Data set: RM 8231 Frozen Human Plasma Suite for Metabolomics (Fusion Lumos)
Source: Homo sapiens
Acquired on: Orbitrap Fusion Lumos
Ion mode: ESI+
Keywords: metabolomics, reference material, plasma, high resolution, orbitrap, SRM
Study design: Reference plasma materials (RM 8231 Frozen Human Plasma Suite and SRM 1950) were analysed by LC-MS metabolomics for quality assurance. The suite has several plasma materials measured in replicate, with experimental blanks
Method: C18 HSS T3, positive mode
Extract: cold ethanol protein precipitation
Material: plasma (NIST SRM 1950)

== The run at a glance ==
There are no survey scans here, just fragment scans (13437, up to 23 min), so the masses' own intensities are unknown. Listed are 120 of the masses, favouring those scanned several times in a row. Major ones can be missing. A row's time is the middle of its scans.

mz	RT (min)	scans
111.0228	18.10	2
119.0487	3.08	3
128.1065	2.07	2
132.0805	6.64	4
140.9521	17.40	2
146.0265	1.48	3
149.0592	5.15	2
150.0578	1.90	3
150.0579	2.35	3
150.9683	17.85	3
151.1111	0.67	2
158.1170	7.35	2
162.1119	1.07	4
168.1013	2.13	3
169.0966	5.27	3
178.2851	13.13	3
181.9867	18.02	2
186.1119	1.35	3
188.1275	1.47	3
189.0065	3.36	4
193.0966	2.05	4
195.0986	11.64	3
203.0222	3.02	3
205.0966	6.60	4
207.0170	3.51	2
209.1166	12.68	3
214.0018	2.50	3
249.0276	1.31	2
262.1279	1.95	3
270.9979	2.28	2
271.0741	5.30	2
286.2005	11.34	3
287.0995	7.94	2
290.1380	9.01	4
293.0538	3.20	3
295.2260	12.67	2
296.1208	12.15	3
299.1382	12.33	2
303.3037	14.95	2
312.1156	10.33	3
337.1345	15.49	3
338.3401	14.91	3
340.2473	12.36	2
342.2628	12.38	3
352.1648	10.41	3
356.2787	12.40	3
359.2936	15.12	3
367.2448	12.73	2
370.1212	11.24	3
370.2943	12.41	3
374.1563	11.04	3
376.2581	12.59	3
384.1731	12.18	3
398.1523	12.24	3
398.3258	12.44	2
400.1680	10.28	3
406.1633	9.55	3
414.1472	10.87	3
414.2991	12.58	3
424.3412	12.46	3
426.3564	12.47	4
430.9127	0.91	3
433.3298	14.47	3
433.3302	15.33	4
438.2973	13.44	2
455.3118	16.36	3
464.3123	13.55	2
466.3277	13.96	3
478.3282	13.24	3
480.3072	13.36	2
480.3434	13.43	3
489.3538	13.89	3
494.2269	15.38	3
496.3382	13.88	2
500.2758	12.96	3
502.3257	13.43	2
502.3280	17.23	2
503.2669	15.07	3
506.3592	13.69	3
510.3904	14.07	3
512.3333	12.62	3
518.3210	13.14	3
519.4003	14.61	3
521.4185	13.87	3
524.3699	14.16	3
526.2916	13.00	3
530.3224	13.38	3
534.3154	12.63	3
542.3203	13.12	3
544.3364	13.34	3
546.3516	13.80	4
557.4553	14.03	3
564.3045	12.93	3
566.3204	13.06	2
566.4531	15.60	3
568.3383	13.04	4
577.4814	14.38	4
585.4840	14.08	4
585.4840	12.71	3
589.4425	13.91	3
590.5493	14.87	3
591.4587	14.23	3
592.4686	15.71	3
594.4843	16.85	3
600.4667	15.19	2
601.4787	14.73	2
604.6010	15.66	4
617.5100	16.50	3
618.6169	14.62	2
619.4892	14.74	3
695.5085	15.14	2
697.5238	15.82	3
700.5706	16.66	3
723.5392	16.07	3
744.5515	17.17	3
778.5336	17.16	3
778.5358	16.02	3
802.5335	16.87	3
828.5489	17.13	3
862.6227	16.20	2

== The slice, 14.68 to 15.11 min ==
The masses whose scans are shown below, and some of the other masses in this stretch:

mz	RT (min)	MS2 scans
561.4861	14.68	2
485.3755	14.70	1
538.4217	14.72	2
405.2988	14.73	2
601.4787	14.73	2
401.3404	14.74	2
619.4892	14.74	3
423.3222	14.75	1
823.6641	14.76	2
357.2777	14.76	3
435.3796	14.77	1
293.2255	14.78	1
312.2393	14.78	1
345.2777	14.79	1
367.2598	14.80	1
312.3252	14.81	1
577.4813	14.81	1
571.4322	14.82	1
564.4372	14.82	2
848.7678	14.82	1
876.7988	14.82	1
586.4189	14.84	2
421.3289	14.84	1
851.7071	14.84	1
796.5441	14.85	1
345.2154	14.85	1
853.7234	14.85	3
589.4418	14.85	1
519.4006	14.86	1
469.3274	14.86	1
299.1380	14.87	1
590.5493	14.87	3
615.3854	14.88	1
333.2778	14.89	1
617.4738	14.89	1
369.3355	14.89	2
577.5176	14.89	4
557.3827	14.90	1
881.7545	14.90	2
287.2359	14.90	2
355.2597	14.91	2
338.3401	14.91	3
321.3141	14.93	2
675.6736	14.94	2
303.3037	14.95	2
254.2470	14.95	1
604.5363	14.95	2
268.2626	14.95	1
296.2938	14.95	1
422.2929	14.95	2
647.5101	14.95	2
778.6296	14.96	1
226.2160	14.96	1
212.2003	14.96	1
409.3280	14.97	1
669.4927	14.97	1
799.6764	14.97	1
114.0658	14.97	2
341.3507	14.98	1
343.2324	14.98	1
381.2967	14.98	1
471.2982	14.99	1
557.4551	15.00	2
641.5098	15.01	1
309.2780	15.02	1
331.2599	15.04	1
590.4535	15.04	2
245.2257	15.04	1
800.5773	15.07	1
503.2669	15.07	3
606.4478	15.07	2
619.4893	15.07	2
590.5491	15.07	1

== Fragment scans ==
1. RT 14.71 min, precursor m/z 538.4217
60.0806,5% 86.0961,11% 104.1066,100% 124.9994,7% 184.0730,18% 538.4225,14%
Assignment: C28H61NO6P+; most likely C28H60NO6P as [M+H]+. No structure assigned. Estimated probability 0.88.
Annotated peaks:
  60.0806 = C3H10N+
  86.0961 = C5H12N+
  104.1066 = C5H14NO+
  124.9994 = C2H6O4P+
  184.0730 = C5H15NO4P+
  538.4225 = C28H61NO6P+ (precursor)

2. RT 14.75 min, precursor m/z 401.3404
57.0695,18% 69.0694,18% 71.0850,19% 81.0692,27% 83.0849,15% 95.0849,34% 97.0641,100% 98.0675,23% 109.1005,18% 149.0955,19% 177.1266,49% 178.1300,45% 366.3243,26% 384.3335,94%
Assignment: C27H45O2+; most likely C27H44O2 as [M+H]+. No structure assigned. Estimated probability 0.93. Class: Steroids and steroid derivatives.
Candidates for C27H44O2 [M+H]+, with the chance of each:
  7alpha-Hydroxy-4-cholesten-3-one, CC(C)CCCC(C)C1CCC2C3C(O)C=C4CC(=O)CCC4(C)C3CCC12C 0.10
  CC(C)CCCC(C)C1CC(O)C2C3CC=C4CC(=O)CCC4(C)C3CCC12C 0.04
  CC(C)CCCC(C)C1CCC2C3CCC4(O)C=CC(=O)CC4(C)C3CCC12C 0.03
  something else 0.83
Annotated peaks:
  57.0695 = C4H9+
  69.0694 = C5H9+
  71.0850 = C5H11+
  81.0692 = C6H9+
  83.0849 = C6H11+
  95.0849 = C7H11+
  97.0641 = C6H9O+
  109.1005 = C8H13+
  149.0955 = C10H13O+
  177.1266 = C12H17O+

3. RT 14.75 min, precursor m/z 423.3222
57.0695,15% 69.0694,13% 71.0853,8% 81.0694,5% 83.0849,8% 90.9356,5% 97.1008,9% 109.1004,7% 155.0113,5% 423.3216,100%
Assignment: Comes out with scan 2, and together they fit one molecule, C27H44O2, as [M+H]+ there and [M+Na]+ here. Tentatively 7-alpha-hydroxy-4-cholesten-3-one, CC(C)CCCC(C)C1CCC2C3C(O)CC4=CC(=O)CCC4(C)C3CCC12C or a related isomer (C27H44O2, [M+Na]+). This ion alone may not settle the call. Estimated probability 0.65.
Annotated peaks:
  57.0695 = C4H9+
  69.0694 = C5H9+
  71.0853 = C5H11+
  81.0694 = C6H9+
  83.0849 = C6H11+
  97.1008 = C7H13+
  109.1004 = C8H13+
  423.3216 = C27H44NaO2+ (precursor)

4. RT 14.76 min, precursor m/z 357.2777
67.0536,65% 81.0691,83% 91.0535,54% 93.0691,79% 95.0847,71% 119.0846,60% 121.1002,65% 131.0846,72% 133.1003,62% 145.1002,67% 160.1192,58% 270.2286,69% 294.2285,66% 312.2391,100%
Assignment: Ion formula probably C24H37O2+. Estimated probability 0.78.
Annotated peaks:
  67.0536 = C5H7+
  81.0691 = C6H9+
  91.0535 = C7H7+
  93.0691 = C7H9+
  95.0847 = C7H11+
  119.0846 = C9H11+
  121.1002 = C9H13+
  131.0846 = C10H11+
  133.1003 = C10H13+
  145.1002 = C11H13+

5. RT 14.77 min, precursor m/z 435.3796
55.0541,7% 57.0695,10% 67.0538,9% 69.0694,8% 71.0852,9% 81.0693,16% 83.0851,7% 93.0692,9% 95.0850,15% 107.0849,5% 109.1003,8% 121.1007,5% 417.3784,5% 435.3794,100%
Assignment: Small ions: 121.1007 C9H13+, 109.1003 C8H13+, 107.0849 C8H11+, 95.0850 C7H11+, 93.0692 C7H9+, 83.0851 C6H11+, 81.0693 C6H9+, 71.0852 C5H11+, 69.0694 C5H9+, 67.0538 C5H7+, 57.0695 C4H9+, 55.0541 C4H7+. Tentative formulas, best first: C26H52NaO3+ 0.15. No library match.

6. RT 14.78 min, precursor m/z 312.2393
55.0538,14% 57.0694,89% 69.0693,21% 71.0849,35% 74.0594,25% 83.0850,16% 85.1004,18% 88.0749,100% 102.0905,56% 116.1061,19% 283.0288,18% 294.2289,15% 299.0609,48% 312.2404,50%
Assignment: Losses from the precursor: H2O to 294.2289. Small ions: 102.0905 C5H12NO+, 88.0749 C4H10NO+, 85.1004 C6H13+, 83.0850 C6H11+, 74.0594 C3H8NO+, 71.0849 C5H11+, 69.0693 C5H9+, 57.0694 C4H9+, 55.0538 C4H7+. No confident formula. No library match.

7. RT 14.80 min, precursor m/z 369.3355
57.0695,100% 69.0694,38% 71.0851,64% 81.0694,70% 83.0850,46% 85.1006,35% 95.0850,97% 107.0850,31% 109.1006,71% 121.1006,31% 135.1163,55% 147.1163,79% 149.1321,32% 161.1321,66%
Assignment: Ion formula probably C23H45O3+. Estimated probability 0.54.
Annotated peaks:
  57.0695 = C4H9+
  69.0694 = C5H9+
  71.0851 = C5H11+
  81.0694 = C6H9+
  83.0850 = C6H11+
  85.1006 = C6H13+
  95.0850 = C7H11+
  107.0850 = C8H11+
  109.1006 = C8H13+
  121.1006 = C9H13+
  135.1163 = C10H15+
  147.1163 = C11H15+
  149.1321 = C11H17+
  161.1321 = C12H17+

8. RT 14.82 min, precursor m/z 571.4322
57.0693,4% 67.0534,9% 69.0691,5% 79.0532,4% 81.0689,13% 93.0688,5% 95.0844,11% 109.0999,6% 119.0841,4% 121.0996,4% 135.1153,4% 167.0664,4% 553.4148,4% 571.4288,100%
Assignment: Small ions: 95.0844 C7H11+, 93.0688 C7H9+, 81.0689 C6H9+, 69.0691 C5H9+, 67.0534 C5H7+, 57.0693 C4H9+. No confident formula. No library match.

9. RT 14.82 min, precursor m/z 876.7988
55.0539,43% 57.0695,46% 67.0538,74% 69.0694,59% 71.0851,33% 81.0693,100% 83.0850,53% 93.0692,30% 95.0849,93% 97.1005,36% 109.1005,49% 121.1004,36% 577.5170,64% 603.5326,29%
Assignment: [M+NH4]+ of TG 52:2, C55H102O6 (rule-based lipid annotation).
Annotated peaks:
  55.0539 = C4H7+
  57.0695 = C4H9+
  67.0538 = C5H7+
  69.0694 = C5H9+
  71.0851 = C5H11+
  81.0693 = C6H9+
  83.0850 = C6H11+
  93.0692 = C7H9+
  95.0849 = C7H11+
  97.1005 = C7H13+
  109.1005 = C8H13+
  121.1004 = C9H13+
  577.5170 = C37H69O4+
  603.5326 = C39H71O4+

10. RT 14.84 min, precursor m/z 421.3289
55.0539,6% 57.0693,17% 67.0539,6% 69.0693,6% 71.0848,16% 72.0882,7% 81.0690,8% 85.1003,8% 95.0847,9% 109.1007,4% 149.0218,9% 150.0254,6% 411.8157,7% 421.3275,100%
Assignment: Small ions: 109.1007 C8H13+, 95.0847 C7H11+, 85.1003 C6H13+, 81.0690 C6H9+, 71.0848 C5H11+, 69.0693 C5H9+, 67.0539 C5H7+, 57.0693 C4H9+, 55.0539 C4H7+. No confident formula. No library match.

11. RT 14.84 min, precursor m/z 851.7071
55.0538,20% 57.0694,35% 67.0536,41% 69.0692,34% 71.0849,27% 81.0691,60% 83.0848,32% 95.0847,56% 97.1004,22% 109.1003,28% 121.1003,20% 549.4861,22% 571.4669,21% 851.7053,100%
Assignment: Small ions: 121.1003 C9H13+, 109.1003 C8H13+, 97.1004 C7H13+, 95.0847 C7H11+, 83.0848 C6H11+, 81.0691 C6H9+, 71.0849 C5H11+, 69.0692 C5H9+, 67.0536 C5H7+, 57.0694 C4H9+, 55.0538 C4H7+. No confident formula. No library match.

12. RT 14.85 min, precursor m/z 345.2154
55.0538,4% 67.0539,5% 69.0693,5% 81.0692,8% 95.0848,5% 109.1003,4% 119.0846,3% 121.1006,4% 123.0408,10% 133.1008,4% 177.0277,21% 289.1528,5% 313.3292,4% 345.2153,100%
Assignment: Losses from the precursor: C4H8 to 289.1528. Small ions: 133.1008 C10H13+, 121.1006 C9H13+, 119.0846 C9H11+, 109.1003 C8H13+, 95.0848 C7H11+, 81.0692 C6H9+, 69.0693 C5H9+, 67.0539 C5H7+, 55.0538 C4H7+. Tentative formulas, best first: C16H35NaO4P+ 0.12. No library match.

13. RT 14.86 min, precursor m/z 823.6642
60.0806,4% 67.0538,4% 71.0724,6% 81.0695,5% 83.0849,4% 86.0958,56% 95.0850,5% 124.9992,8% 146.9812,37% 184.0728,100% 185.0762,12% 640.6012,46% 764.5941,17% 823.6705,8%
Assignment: Ion formula probably C46H93N2NaO6P+. Estimated probability 0.58.
Annotated peaks:
  81.0695 = C6H9+
  83.0849 = C6H11+
  86.0958 = C5H12N+
  95.0850 = C7H11+
  146.9812 = C2H5NaO4P+
  823.6705 = C46H93N2NaO6P+ (precursor)

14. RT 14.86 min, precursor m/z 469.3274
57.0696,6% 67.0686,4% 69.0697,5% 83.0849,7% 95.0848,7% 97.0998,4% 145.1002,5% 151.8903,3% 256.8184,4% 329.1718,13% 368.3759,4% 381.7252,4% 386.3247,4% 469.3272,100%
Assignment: Ion formula probably C28H46NaO4+. Estimated probability 0.62.
Annotated peaks:
  57.0696 = C4H9+
  69.0697 = C5H9+
  83.0849 = C6H11+
  95.0848 = C7H11+
  97.0998 = C7H13+
  145.1002 = C11H13+
  469.3272 = C28H46NaO4+ (precursor)

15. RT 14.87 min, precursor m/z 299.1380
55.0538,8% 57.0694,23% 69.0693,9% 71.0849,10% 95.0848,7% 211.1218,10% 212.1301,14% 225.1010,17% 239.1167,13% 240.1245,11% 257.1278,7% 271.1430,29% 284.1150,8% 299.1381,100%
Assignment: C17H19N2O3+; most likely C17H18N2O3 as [M+H]+. No structure assigned. Estimated probability 0.93.
Annotated peaks:
  55.0538 = C4H7+
  57.0694 = C4H9+
  69.0693 = C5H9+
  71.0849 = C5H11+
  95.0848 = C7H11+
  211.1218 = C14H15N2+
  212.1301 = C14H16N2+•
  225.1010 = C14H13N2O+
  239.1167 = C15H15N2O+
  240.1245 = C15H16N2O+•
  257.1278 = C15H17N2O2+
  271.1430 = C16H19N2O2+
  299.1381 = C17H19N2O3+ (precursor)

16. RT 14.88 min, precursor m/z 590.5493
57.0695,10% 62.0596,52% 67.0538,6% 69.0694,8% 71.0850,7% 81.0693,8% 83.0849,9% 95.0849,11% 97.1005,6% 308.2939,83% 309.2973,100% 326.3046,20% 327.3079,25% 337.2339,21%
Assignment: C38H72NO3+; most likely C38H71NO3 as [M+H]+. No structure assigned.

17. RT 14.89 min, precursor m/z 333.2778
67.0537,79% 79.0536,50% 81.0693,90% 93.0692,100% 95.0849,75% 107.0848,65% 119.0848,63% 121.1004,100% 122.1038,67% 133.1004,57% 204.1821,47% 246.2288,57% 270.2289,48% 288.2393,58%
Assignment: Composition C22H37O2+; not identified further. Estimated probability 1.00.
Annotated peaks:
  67.0537 = C5H7+
  79.0536 = C6H7+
  81.0693 = C6H9+
  93.0692 = C7H9+
  95.0849 = C7H11+
  107.0848 = C8H11+
  119.0848 = C9H11+
  121.1004 = C9H13+
  133.1004 = C10H13+

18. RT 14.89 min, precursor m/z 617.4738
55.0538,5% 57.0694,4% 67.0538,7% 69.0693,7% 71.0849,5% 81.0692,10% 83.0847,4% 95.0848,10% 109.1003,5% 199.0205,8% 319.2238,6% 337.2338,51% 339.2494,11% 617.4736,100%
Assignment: Composition C36H66NaO6+; not identified further. This ion alone may not settle the call. Estimated probability 0.95.
Annotated peaks:
  55.0538 = C4H7+
  57.0694 = C4H9+
  67.0538 = C5H7+
  69.0693 = C5H9+
  71.0849 = C5H11+
  81.0692 = C6H9+
  83.0847 = C6H11+
  95.0848 = C7H11+
  109.1003 = C8H13+
  199.0205 = C6H8NaO6+
  319.2238 = C20H31O3+
  337.2338 = C18H34NaO4+
  339.2494 = C18H36NaO4+
  617.4736 = C36H66NaO6+ (precursor)

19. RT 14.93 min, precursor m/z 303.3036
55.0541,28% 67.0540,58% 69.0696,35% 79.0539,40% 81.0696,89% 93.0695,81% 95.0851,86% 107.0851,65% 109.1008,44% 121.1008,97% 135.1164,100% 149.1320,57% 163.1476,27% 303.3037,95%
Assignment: Composition C22H39+; not identified further. May be an in-source fragment. Estimated probability 0.98.
Annotated peaks:
  55.0541 = C4H7+
  67.0540 = C5H7+
  69.0696 = C5H9+
  79.0539 = C6H7+
  81.0696 = C6H9+
  93.0695 = C7H9+
  95.0851 = C7H11+
  107.0851 = C8H11+
  109.1008 = C8H13+
  121.1008 = C9H13+
  135.1164 = C10H15+
  149.1320 = C11H17+
  163.1476 = C12H19+
  303.3037 = C22H39+ (precursor)

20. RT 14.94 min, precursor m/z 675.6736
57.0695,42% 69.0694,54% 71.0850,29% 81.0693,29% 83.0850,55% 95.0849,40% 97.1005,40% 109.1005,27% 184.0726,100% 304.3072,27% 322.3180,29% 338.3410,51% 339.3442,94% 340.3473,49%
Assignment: The ion at 338.3410 would be the monomer if this is a proton-bound dimer. Small ions: 109.1005 C8H13+, 97.1005 C7H13+, 95.0849 C7H11+, 83.0850 C6H11+, 81.0693 C6H9+, 71.0850 C5H11+, 69.0694 C5H9+, 57.0695 C4H9+. No confident formula. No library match.

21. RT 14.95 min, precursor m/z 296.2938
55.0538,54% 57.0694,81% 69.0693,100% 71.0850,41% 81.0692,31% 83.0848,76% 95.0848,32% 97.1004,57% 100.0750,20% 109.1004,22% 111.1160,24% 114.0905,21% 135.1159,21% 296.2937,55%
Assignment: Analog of FA 18:1 amide; mass difference +14.0157, +CH2. (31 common, 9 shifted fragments) So [M+H]+ of C19H37NO. Most simply one more CH2 (methylated form or homolog), position undetermined.
Annotated peaks:
  55.0538 = C4H7+
  57.0694 = C4H9+
  69.0693 = C5H9+
  71.0850 = C5H11+
  81.0692 = C6H9+
  83.0848 = C6H11+
  95.0848 = C7H11+
  97.1004 = C7H13+
  100.0750 = C5H10NO+
  109.1004 = C8H13+
  111.1160 = C8H15+
  114.0905 = C6H12NO+
  135.1159 = C10H15+
  296.2937 = C19H38NO+ (precursor)

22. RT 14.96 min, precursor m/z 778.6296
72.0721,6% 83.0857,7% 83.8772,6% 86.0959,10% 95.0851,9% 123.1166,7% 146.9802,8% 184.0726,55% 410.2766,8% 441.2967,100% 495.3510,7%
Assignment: Ion formula probably C43H89NO8P+.

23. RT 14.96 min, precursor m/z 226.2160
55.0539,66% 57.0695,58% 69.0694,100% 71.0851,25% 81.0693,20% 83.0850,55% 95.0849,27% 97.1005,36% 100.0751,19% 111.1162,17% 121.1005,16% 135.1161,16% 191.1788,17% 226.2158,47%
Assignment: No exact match. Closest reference: FA 14:1 ([M+H]+ 227.2006), shifted by -0.9840 (+HN -O). (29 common, 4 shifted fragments) Likely C14H27NO, observed as [M+H]+. Most simply O replaced by NH (such as acid to amide), position undetermined.
Annotated peaks:
  55.0539 = C4H7+
  57.0695 = C4H9+
  69.0694 = C5H9+
  71.0851 = C5H11+
  81.0693 = C6H9+
  83.0850 = C6H11+
  95.0849 = C7H11+
  97.1005 = C7H13+
  100.0751 = C5H10NO+
  111.1162 = C8H15+
  121.1005 = C9H13+
  191.1788 = C14H23+
  226.2158 = C14H28NO+ (precursor)

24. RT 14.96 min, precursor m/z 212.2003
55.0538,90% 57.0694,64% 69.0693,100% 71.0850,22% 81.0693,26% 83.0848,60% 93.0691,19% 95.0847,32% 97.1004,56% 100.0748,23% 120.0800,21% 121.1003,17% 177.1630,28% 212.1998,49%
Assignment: Composition C13H26NO+; not identified further. Estimated probability 1.00.
Annotated peaks:
  55.0538 = C4H7+
  57.0694 = C4H9+
  69.0693 = C5H9+
  71.0850 = C5H11+
  81.0693 = C6H9+
  83.0848 = C6H11+
  93.0691 = C7H9+
  95.0847 = C7H11+
  97.1004 = C7H13+
  100.0748 = C5H10NO+
  177.1630 = C13H21+
  212.1998 = C13H26NO+ (precursor)

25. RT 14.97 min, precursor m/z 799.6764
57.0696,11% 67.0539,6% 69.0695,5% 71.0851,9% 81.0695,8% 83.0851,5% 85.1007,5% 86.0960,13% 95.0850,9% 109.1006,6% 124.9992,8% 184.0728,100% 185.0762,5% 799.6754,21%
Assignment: Small ions: 109.1006 C8H13+, 95.0850 C7H11+, 86.0960 C5H12N+, 83.0851 C6H11+, 81.0695 C6H9+, 71.0851 C5H11+, 69.0695 C5H9+, 67.0539 C5H7+, 57.0696 C4H9+. No confident formula. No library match.

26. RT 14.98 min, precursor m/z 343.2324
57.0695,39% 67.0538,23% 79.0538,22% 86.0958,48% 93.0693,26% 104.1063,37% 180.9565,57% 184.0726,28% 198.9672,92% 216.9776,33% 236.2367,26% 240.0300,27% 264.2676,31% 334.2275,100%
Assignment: Small ions: 104.1063 C5H14NO+, 93.0693 C7H9+, 86.0958 C5H12N+, 79.0538 C6H7+, 67.0538 C5H7+, 57.0695 C4H9+. Commonly read as 104.1063 (choline), though other structures fit. No confident formula. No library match.

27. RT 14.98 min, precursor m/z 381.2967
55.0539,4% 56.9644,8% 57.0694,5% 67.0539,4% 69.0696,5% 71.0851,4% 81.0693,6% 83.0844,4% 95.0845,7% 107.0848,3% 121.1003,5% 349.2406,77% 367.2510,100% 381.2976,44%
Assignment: Composition C21H42NaO4+; not identified further. This ion alone may not settle the call. Some main peaks are unassigned, so the spectrum may be mixed.

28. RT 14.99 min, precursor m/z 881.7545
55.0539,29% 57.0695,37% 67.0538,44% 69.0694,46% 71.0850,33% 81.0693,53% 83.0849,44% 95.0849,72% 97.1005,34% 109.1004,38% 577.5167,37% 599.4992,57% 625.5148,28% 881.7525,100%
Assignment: C55H102NaO6+; most likely C55H102O6 as [M+Na]+. No structure assigned. Estimated probability 0.88. Class: Glycerolipids. A better scan would help confirm this.
Annotated peaks:
  55.0539 = C4H7+
  57.0695 = C4H9+
  67.0538 = C5H7+
  69.0694 = C5H9+
  71.0850 = C5H11+
  81.0693 = C6H9+
  83.0849 = C6H11+
  95.0849 = C7H11+
  97.1005 = C7H13+
  109.1004 = C8H13+
  577.5167 = C37H69O4+
  625.5148 = C39H70NaO4+
  881.7525 = C55H102NaO6+ (precursor)

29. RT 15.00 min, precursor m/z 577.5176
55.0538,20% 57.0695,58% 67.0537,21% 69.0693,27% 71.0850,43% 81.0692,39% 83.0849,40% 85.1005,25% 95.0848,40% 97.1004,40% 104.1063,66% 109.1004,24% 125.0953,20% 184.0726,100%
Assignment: Small ions: 125.0953 C8H13O+, 109.1004 C8H13+, 104.1063 C5H14NO+, 97.1004 C7H13+, 95.0848 C7H11+, 85.1005 C6H13+, 83.0849 C6H11+, 81.0692 C6H9+, 71.0850 C5H11+, 69.0693 C5H9+, 67.0537 C5H7+, 57.0695 C4H9+, 55.0538 C4H7+. Commonly read as 104.1063 (choline), though other structures fit. No confident formula. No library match.

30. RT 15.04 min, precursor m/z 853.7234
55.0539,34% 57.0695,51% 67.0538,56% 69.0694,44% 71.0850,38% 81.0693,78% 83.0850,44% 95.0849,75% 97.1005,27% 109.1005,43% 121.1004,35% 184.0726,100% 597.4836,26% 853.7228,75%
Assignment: Small ions: 121.1004 C9H13+, 109.1005 C8H13+, 97.1005 C7H13+, 95.0849 C7H11+, 83.0850 C6H11+, 81.0693 C6H9+, 71.0850 C5H11+, 69.0694 C5H9+, 67.0538 C5H7+, 57.0695 C4H9+, 55.0539 C4H7+. No confident formula. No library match.

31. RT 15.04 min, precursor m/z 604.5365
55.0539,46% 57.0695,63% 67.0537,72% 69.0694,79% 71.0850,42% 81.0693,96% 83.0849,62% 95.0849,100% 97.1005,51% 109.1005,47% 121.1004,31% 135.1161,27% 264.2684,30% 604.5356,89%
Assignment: Small ions: 135.1161 C10H15+, 121.1004 C9H13+, 109.1005 C8H13+, 97.1005 C7H13+, 95.0849 C7H11+, 83.0849 C6H11+, 81.0693 C6H9+, 71.0850 C5H11+, 69.0694 C5H9+, 67.0537 C5H7+, 57.0695 C4H9+, 55.0539 C4H7+. No confident formula. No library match.

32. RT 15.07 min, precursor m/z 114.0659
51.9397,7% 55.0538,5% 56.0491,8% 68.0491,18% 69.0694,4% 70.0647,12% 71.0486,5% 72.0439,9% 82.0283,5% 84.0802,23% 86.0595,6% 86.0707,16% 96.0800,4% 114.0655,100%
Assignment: C4H8N3O+; most likely C4H7N3O as [M+H]+. No structure assigned.

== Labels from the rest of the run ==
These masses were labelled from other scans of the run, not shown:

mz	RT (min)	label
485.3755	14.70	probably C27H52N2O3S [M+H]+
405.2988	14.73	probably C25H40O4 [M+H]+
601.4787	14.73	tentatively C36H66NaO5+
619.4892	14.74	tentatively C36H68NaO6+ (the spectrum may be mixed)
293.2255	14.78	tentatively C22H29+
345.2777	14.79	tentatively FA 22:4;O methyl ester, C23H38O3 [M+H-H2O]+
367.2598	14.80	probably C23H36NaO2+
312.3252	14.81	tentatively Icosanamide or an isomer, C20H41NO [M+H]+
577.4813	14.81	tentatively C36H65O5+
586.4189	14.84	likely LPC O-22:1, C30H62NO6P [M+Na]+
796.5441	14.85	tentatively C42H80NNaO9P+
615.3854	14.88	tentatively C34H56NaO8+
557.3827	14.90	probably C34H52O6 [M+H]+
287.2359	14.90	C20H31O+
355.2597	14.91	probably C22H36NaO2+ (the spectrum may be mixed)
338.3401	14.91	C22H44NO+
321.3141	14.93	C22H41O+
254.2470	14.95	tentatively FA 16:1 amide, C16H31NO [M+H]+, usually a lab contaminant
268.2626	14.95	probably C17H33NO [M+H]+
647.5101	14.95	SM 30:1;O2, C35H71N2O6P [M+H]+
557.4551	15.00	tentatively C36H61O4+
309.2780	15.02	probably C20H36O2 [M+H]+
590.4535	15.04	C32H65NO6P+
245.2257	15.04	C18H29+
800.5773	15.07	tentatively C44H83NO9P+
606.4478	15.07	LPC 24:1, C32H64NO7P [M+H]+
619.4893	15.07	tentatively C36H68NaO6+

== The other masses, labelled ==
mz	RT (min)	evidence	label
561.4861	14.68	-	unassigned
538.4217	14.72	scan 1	probably C28H60NO6P [M+H]+
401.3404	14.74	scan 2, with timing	probably [M+H]+ of the molecule that gives 423.3222 (tentatively 7-alpha-hydroxy-4-cholesten-3-one or an isomer)
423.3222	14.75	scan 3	tentatively 7-alpha-hydroxy-4-cholesten-3-one or an isomer, C27H44O2 [M+Na]+
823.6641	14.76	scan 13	tentatively C46H93N2NaO6P+
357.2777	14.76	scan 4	tentatively C24H37O2+
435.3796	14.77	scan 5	unassigned
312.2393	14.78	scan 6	unassigned
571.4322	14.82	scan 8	unassigned
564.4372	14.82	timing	probably [M+H]+ of the molecule that gives 586.4189 (likely LPC O-22:1)
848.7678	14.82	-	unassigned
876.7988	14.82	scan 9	TG 52:2, C55H102O6 [M+NH4]+
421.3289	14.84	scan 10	unassigned
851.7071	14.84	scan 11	unassigned
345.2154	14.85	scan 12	unassigned
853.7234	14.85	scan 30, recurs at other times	unassigned (perhaps background, or a peak's tail)
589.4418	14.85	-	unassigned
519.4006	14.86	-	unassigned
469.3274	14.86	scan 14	tentatively C28H46NaO4+
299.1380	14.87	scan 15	probably C17H18N2O3 [M+H]+
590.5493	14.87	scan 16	probably C38H71NO3 [M+H]+
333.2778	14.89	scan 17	C22H37O2+
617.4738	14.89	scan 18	probably C36H66NaO6+
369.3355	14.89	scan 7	tentatively C23H45O3+
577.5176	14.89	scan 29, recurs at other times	unassigned (perhaps background, or a peak's tail)
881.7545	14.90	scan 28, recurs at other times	probably C55H102O6 [M+Na]+ (perhaps background, or a peak's tail)
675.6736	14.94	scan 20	unassigned
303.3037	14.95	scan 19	C22H39+
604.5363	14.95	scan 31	unassigned
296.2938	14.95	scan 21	probably C19H37NO [M+H]+
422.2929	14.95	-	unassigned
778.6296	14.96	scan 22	tentatively C43H89NO8P+
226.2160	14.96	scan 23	probably C14H27NO [M+H]+
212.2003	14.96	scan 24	C13H26NO+
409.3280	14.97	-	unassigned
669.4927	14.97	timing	probably [M+Na]+ of the molecule that gives 647.5101 (SM 30:1;O2)
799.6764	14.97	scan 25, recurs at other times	unassigned (perhaps background, or a peak's tail)
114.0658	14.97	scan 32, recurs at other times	probably C4H7N3O [M+H]+ (perhaps background, or a peak's tail)
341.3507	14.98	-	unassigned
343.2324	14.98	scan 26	unassigned
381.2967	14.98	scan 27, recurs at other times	probably C21H42NaO4+ (the spectrum may be mixed) (perhaps background, or a peak's tail)
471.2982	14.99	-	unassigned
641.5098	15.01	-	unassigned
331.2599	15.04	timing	probably [M+Na]+ of the molecule that gives 309.2780 (C20H36O2)
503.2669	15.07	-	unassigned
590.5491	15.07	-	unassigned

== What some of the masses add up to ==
- At 14.75 min, 2 masses probably come from one molecule, tentatively 7-alpha-hydroxy-4-cholesten-3-one or an isomer (C27H44O2): 423.3222 [M+Na]+ and 401.3404 [M+H]+.
- At 14.84 min, 2 masses probably come from one molecule, likely LPC O-22:1 (C30H62NO6P): 586.4189 [M+Na]+ and 564.4372 [M+H]+.
- At 14.95 min, 2 masses probably come from one molecule, SM 30:1;O2 (C35H71N2O6P): 647.5101 [M+H]+ and 669.4927 [M+Na]+.
- At 15.02 min, 2 masses probably come from one molecule, C20H36O2: 309.2780 [M+H]+ and 331.2599 [M+Na]+.